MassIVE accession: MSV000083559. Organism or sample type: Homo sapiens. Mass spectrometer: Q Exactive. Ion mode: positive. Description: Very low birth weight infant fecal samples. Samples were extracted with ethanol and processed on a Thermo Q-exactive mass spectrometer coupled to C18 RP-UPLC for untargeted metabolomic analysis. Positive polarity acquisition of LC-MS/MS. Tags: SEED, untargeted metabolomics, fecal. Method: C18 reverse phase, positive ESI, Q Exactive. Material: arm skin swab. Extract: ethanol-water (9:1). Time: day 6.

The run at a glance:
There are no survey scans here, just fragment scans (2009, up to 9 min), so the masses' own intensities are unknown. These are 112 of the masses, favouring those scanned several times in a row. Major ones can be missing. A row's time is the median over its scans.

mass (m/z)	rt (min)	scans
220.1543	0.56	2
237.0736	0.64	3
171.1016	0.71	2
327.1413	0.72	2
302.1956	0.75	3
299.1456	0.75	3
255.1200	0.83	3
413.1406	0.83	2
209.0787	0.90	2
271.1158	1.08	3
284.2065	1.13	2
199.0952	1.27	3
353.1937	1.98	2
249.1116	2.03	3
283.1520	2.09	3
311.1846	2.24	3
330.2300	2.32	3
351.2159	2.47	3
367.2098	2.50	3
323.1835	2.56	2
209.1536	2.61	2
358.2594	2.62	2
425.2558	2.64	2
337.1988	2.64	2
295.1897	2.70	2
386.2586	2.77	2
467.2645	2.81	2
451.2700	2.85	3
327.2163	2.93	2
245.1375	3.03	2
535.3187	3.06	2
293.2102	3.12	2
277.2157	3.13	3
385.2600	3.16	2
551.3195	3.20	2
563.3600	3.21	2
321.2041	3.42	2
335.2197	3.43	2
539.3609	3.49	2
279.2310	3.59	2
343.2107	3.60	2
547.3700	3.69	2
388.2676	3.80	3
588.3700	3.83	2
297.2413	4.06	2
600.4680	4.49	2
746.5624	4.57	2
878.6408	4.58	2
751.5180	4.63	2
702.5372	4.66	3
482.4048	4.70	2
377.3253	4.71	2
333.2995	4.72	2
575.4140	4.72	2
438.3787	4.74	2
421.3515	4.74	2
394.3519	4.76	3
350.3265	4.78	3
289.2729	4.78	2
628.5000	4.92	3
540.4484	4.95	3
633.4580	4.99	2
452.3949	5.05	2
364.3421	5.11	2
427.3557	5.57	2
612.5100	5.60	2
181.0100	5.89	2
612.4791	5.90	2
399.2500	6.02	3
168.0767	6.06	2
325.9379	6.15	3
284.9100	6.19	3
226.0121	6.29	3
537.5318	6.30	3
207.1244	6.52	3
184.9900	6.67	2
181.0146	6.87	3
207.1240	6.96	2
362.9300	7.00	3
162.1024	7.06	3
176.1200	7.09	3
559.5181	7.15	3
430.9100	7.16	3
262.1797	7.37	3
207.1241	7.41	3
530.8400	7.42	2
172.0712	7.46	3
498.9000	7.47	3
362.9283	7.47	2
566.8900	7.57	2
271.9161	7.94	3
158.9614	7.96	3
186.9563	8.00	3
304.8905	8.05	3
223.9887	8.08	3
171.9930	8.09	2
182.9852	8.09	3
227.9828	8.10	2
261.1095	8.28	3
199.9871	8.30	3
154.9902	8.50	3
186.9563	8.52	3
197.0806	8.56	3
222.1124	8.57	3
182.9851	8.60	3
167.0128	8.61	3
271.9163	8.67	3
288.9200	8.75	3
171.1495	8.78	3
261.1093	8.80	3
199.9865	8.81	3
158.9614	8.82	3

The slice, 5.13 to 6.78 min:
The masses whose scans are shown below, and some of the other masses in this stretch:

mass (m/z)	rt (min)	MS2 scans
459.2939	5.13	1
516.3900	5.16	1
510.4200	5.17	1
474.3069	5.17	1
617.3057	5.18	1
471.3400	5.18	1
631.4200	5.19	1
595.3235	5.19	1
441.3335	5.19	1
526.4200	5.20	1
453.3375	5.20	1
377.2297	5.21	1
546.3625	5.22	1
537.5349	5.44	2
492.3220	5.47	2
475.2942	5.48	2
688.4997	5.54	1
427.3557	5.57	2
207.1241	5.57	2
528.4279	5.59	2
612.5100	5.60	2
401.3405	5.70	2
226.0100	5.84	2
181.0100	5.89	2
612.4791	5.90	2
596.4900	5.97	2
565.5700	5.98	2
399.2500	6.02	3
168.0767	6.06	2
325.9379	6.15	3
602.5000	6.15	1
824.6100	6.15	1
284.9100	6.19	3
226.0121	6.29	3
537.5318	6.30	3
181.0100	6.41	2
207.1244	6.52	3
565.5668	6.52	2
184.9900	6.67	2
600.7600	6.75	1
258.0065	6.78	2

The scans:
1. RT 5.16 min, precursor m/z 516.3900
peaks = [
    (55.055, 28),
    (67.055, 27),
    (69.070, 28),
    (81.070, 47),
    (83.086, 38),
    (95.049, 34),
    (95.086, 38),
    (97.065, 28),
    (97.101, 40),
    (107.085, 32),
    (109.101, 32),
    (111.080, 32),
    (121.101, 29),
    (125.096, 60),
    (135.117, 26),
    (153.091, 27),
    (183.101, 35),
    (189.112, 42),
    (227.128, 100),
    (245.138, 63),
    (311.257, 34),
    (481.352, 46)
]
Ion formula probably C28H54NO7+.
Peaks: 55.055 C4H7+; 67.055 C5H7+; 69.070 C5H9+; 81.070 C6H9+; 83.086 C6H11+; 95.049 C6H7O+; 95.086 C7H11+; 97.065 C6H9O+; 97.101 C7H13+; 107.085 C8H11+; 109.101 C8H13+; 111.080 C7H11O+; 135.117 C10H15+; 153.091 C9H13O2+; 183.101 C10H15O3+; 189.112 C9H17O4+; 227.128 C12H19O4+; 245.138 C12H21O5+; 311.257 C19H35O3+; 481.352 C28H49O6+ (H2O + NH3 lost)

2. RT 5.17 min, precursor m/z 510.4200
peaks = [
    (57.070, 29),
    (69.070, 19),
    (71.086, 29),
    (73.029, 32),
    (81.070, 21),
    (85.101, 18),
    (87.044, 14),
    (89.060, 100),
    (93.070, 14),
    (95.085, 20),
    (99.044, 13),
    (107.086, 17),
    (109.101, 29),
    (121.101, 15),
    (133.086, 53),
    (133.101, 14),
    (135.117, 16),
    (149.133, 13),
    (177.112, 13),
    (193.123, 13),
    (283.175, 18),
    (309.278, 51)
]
By mass alone: 149.133 C11H17+, 135.117 C10H15+, 133.101 C10H13+, 109.101 C8H13+, 107.086 C8H11+, 95.085 C7H11+, 93.070 C7H9+, 89.060 C4H9O2+, 87.044 C4H7O2+, 85.101 C6H13+, 81.070 C6H9+, 73.029 C3H5O2+, 71.086 C5H11+, 69.070 C5H9+, 57.070 C4H9+.

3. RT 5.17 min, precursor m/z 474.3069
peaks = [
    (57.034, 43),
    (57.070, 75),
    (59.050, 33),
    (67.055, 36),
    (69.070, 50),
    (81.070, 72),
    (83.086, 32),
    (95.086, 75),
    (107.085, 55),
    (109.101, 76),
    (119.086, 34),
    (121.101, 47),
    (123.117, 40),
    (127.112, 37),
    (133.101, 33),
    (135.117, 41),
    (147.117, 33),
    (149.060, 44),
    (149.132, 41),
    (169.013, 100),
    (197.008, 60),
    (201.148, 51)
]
C24H44NO8+; most likely C24H40O8 as [M+NH4]+. No structure assigned. A better scan would help confirm this.
Peaks: 57.034 C3H5O+; 57.070 C4H9+; 59.050 C3H7O+; 67.055 C5H7+; 69.070 C5H9+; 81.070 C6H9+; 83.086 C6H11+; 95.086 C7H11+; 107.085 C8H11+; 109.101 C8H13+; 119.086 C9H11+; 123.117 C9H15+; 127.112 C8H15O+; 133.101 C10H13+; 135.117 C10H15+; 147.117 C11H15+; 149.060 C9H9O2+; 149.132 C11H17+; 169.013 C7H5O5+; 197.008 C8H5O6+; 201.148 C11H21O3+
Structure candidates for C24H40O8 [M+NH4]+, most likely first: CC(C)COC(=O)C1C(C(=O)OCC(C)C)C(C(=O)OCC(C)C)C1C(=O)OCC(C)C (11%); CCCCOC(=O)C1C(C(=O)OCCCC)C(C(=O)OCCCC)C1C(=O)OCCCC (in silico) (4%); other (85%)

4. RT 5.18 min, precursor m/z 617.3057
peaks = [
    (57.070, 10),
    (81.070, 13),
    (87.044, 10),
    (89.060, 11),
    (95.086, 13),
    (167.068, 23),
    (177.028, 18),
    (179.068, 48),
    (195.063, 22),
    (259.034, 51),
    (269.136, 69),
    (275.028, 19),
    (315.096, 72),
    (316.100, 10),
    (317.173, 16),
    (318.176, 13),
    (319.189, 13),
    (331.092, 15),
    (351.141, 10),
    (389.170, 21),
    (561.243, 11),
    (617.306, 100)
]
Precursor loses C4H8 to 561.243. By mass alone: 95.086 C7H11+, 89.060 C4H9O2+, 87.044 C4H7O2+, 81.070 C6H9+, 57.070 C4H9+.

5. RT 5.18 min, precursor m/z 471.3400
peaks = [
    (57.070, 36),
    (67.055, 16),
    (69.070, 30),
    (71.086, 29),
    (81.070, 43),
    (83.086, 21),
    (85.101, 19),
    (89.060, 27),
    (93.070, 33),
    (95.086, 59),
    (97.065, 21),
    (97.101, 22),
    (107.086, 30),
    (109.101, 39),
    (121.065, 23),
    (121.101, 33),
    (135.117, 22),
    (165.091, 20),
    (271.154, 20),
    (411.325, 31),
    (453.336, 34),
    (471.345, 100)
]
By mass alone: 135.117 C10H15+, 121.065 C8H9O+, 109.101 C8H13+, 107.086 C8H11+, 97.101 C7H13+, 95.086 C7H11+, 93.070 C7H9+, 89.060 C4H9O2+, 85.101 C6H13+, 83.086 C6H11+, 81.070 C6H9+, 71.086 C5H11+, 69.070 C5H9+, 67.055 C5H7+, 57.070 C4H9+.

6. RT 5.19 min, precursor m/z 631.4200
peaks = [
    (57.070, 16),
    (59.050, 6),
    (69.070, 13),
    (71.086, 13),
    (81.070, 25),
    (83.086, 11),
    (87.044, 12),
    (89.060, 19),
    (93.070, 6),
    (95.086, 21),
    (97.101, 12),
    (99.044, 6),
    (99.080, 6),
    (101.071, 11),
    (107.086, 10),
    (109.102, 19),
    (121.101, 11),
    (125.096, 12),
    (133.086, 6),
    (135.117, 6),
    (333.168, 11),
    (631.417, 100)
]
Formula candidates: C37H59O8+ 0.66. The first would be C37H58O8 as [M+H]+. Assuming C37H59O8+: fragments: 333.168 C19H25O5+, 135.117 C10H15+, 109.102 C8H13+, 107.086 C8H11+, 99.080 C6H11O+, 99.044 C5H7O2+, 97.101 C7H13+, 95.086 C7H11+, 93.070 C7H9+, 87.044 C4H7O2+, 83.086 C6H11+, 81.070 C6H9+, 71.086 C5H11+, 69.070 C5H9+, 59.050 C3H7O+, 57.070 C4H9+.

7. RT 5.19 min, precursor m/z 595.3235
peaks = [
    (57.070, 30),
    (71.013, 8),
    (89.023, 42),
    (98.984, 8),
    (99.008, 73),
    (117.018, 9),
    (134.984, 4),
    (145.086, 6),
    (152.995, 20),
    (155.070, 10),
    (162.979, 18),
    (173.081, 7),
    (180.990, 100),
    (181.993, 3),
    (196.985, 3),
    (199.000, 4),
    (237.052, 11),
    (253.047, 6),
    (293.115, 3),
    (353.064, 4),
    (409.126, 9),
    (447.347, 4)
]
Ion formula probably C28H52O11P+.
Peaks: 57.070 C4H9+; 71.013 C3H3O2+; 89.023 C3H5O3+; 98.984 H4O4P+; 99.008 C4H3O3+; 117.018 C4H5O4+; 145.086 C7H13O3+; 152.995 C3H6O5P+; 155.070 C8H11O3+; 162.979 C4H4O5P+; 173.081 C8H13O4+; 180.990 C4H6O6P+; 237.052 C8H14O6P+; 253.047 C8H14O7P+; 409.126 C16H26O10P+ (C12H26O lost)

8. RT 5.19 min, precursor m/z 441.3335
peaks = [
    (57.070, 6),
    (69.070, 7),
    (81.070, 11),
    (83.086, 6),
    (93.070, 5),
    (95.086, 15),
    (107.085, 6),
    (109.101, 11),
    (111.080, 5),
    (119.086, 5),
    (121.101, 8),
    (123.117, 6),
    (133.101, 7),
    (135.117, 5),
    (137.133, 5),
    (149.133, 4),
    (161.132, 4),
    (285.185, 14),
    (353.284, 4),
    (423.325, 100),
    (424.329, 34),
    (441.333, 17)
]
C29H45O3+; most likely C29H44O3 as [M+H]+. No structure assigned.
Peaks: 57.070 C4H9+; 69.070 C5H9+; 81.070 C6H9+; 83.086 C6H11+; 93.070 C7H9+; 95.086 C7H11+; 107.085 C8H11+; 109.101 C8H13+; 111.080 C7H11O+; 119.086 C9H11+; 123.117 C9H15+; 133.101 C10H13+; 135.117 C10H15+; 137.133 C10H17+; 149.133 C11H17+; 285.185 C19H25O2+ (C10H20O lost); 353.284 C25H37O+ (C4H8O2 lost); 423.325 C29H43O2+ (H2O lost); 441.333 C29H45O3+ (precursor)

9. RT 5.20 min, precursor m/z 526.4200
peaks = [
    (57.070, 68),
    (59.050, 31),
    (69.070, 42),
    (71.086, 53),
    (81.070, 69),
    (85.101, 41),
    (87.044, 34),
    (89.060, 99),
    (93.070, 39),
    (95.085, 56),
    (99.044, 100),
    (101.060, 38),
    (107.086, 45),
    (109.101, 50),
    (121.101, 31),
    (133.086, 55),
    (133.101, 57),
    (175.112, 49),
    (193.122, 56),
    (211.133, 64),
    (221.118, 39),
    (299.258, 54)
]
By mass alone: 133.101 C10H13+, 133.086 C6H13O3+, 109.101 C8H13+, 107.086 C8H11+, 95.085 C7H11+, 93.070 C7H9+, 89.060 C4H9O2+, 87.044 C4H7O2+, 85.101 C6H13+, 81.070 C6H9+, 71.086 C5H11+, 69.070 C5H9+, 59.050 C3H7O+, 57.070 C4H9+.

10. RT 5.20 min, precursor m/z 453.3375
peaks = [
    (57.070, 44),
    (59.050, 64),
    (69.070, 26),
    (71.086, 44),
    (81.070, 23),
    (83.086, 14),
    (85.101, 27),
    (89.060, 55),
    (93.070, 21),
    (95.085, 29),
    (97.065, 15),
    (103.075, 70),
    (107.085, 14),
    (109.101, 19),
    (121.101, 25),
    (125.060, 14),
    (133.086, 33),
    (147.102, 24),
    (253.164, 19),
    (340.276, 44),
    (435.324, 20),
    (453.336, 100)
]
Ion formula probably C30H45O3+. A better scan would help confirm this.
Peaks: 57.070 C4H9+; 59.050 C3H7O+; 69.070 C5H9+; 71.086 C5H11+; 81.070 C6H9+; 83.086 C6H11+; 85.101 C6H13+; 93.070 C7H9+; 95.085 C7H11+; 97.065 C6H9O+; 103.075 C5H11O2+; 107.085 C8H11+; 109.101 C8H13+; 125.060 C7H9O2+; 147.102 C7H15O3+; 340.276 C24H36O+•; 435.324 C30H43O2+ (H2O lost); 453.336 C30H45O3+ (precursor)

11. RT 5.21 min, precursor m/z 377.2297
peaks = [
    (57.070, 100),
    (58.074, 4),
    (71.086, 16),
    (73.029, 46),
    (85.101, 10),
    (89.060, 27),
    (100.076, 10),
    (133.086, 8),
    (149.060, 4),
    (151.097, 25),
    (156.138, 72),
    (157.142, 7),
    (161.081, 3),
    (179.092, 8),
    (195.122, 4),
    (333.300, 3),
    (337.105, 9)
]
Ion formula probably C22H33O5+. May be an in-source fragment.
Peaks: 57.070 C4H9+; 71.086 C5H11+; 73.029 C3H5O2+; 85.101 C6H13+; 149.060 C9H9O2+; 151.097 C6H15O4+; 179.092 C7H15O5+ (C15H18 lost)

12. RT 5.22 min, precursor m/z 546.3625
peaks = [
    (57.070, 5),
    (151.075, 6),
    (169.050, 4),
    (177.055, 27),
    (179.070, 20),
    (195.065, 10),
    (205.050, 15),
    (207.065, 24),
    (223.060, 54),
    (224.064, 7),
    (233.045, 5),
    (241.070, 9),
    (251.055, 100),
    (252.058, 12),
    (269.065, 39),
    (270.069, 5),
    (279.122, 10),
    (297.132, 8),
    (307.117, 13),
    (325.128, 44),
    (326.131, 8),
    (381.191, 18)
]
C28H52NO9+; most likely C28H48O9 as [M+NH4]+. No structure assigned.
Peaks: 57.070 C4H9+; 151.075 C9H11O2+; 177.055 C10H9O3+; 179.070 C10H11O3+; 195.065 C10H11O4+; 205.050 C11H9O4+; 207.065 C11H11O4+; 223.060 C11H11O5+; 233.045 C12H9O5+; 241.070 C11H13O6+; 251.055 C12H11O6+; 269.065 C12H13O7+; 279.122 C15H19O5+; 297.132 C15H21O6+

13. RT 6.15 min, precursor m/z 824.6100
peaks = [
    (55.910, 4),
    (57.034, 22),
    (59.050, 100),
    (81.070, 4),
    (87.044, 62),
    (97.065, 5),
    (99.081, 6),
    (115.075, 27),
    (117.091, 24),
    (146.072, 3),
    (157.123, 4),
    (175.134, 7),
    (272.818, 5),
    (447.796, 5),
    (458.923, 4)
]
By mass alone: 99.081 C6H11O+, 97.065 C6H9O+, 87.044 C4H7O2+, 59.050 C3H7O+, 57.034 C3H5O+.

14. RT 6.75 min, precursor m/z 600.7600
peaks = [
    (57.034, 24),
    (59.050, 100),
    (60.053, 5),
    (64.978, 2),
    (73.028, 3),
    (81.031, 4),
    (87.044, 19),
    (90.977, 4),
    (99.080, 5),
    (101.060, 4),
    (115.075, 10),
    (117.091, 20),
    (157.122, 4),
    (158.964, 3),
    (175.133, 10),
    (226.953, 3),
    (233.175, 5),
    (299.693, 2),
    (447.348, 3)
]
By mass alone: 87.044 C4H7O2+, 59.050 C3H7O+, 57.034 C3H5O+.

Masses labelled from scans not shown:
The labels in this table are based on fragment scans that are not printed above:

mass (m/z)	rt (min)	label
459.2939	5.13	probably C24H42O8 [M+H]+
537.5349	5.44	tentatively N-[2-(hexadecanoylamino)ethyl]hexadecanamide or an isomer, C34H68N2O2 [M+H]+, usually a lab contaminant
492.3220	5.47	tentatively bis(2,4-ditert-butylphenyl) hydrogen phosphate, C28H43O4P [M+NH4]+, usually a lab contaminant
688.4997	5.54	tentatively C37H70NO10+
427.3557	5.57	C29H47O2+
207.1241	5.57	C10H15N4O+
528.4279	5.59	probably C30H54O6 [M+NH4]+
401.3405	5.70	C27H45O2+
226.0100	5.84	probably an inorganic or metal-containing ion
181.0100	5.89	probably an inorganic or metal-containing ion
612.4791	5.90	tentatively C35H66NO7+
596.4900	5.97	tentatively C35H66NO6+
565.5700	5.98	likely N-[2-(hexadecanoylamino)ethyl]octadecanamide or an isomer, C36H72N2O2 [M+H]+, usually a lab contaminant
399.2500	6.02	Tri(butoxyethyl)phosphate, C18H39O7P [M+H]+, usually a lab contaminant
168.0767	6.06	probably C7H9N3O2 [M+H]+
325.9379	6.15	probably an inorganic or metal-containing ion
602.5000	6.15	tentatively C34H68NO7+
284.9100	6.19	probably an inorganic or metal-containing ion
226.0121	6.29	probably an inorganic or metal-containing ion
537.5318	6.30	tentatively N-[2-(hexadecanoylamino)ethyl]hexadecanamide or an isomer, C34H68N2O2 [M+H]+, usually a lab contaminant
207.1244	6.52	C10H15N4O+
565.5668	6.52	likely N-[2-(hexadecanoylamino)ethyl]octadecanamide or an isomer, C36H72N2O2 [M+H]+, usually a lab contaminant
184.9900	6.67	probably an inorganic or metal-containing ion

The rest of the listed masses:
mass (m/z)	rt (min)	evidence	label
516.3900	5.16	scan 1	tentatively C28H54NO7+
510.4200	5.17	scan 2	unknown
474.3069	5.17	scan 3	probably C24H40O8 [M+NH4]+
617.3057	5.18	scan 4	unknown
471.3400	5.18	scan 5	unknown
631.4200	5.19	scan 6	unknown
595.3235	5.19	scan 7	tentatively C28H52O11P+
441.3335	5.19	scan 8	probably C29H44O3 [M+H]+
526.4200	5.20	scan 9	unknown
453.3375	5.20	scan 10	tentatively C30H45O3+
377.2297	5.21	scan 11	tentatively C22H33O5+
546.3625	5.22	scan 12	probably C28H48O9 [M+NH4]+
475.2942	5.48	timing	probably [M+H]+ of the molecule that gives 492.3220 (C28H43O4P), usually a lab contaminant
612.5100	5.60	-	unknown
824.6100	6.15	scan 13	unknown
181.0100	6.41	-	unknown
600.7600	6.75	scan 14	unknown
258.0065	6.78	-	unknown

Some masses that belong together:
- At 5.47 min, 2 masses probably come from one molecule, tentatively bis(2,4-ditert-butylphenyl) hydrogen phosphate (C28H43O4P), usually a lab contaminant: 492.3220 [M+NH4]+ and 475.2942 [M+H]+.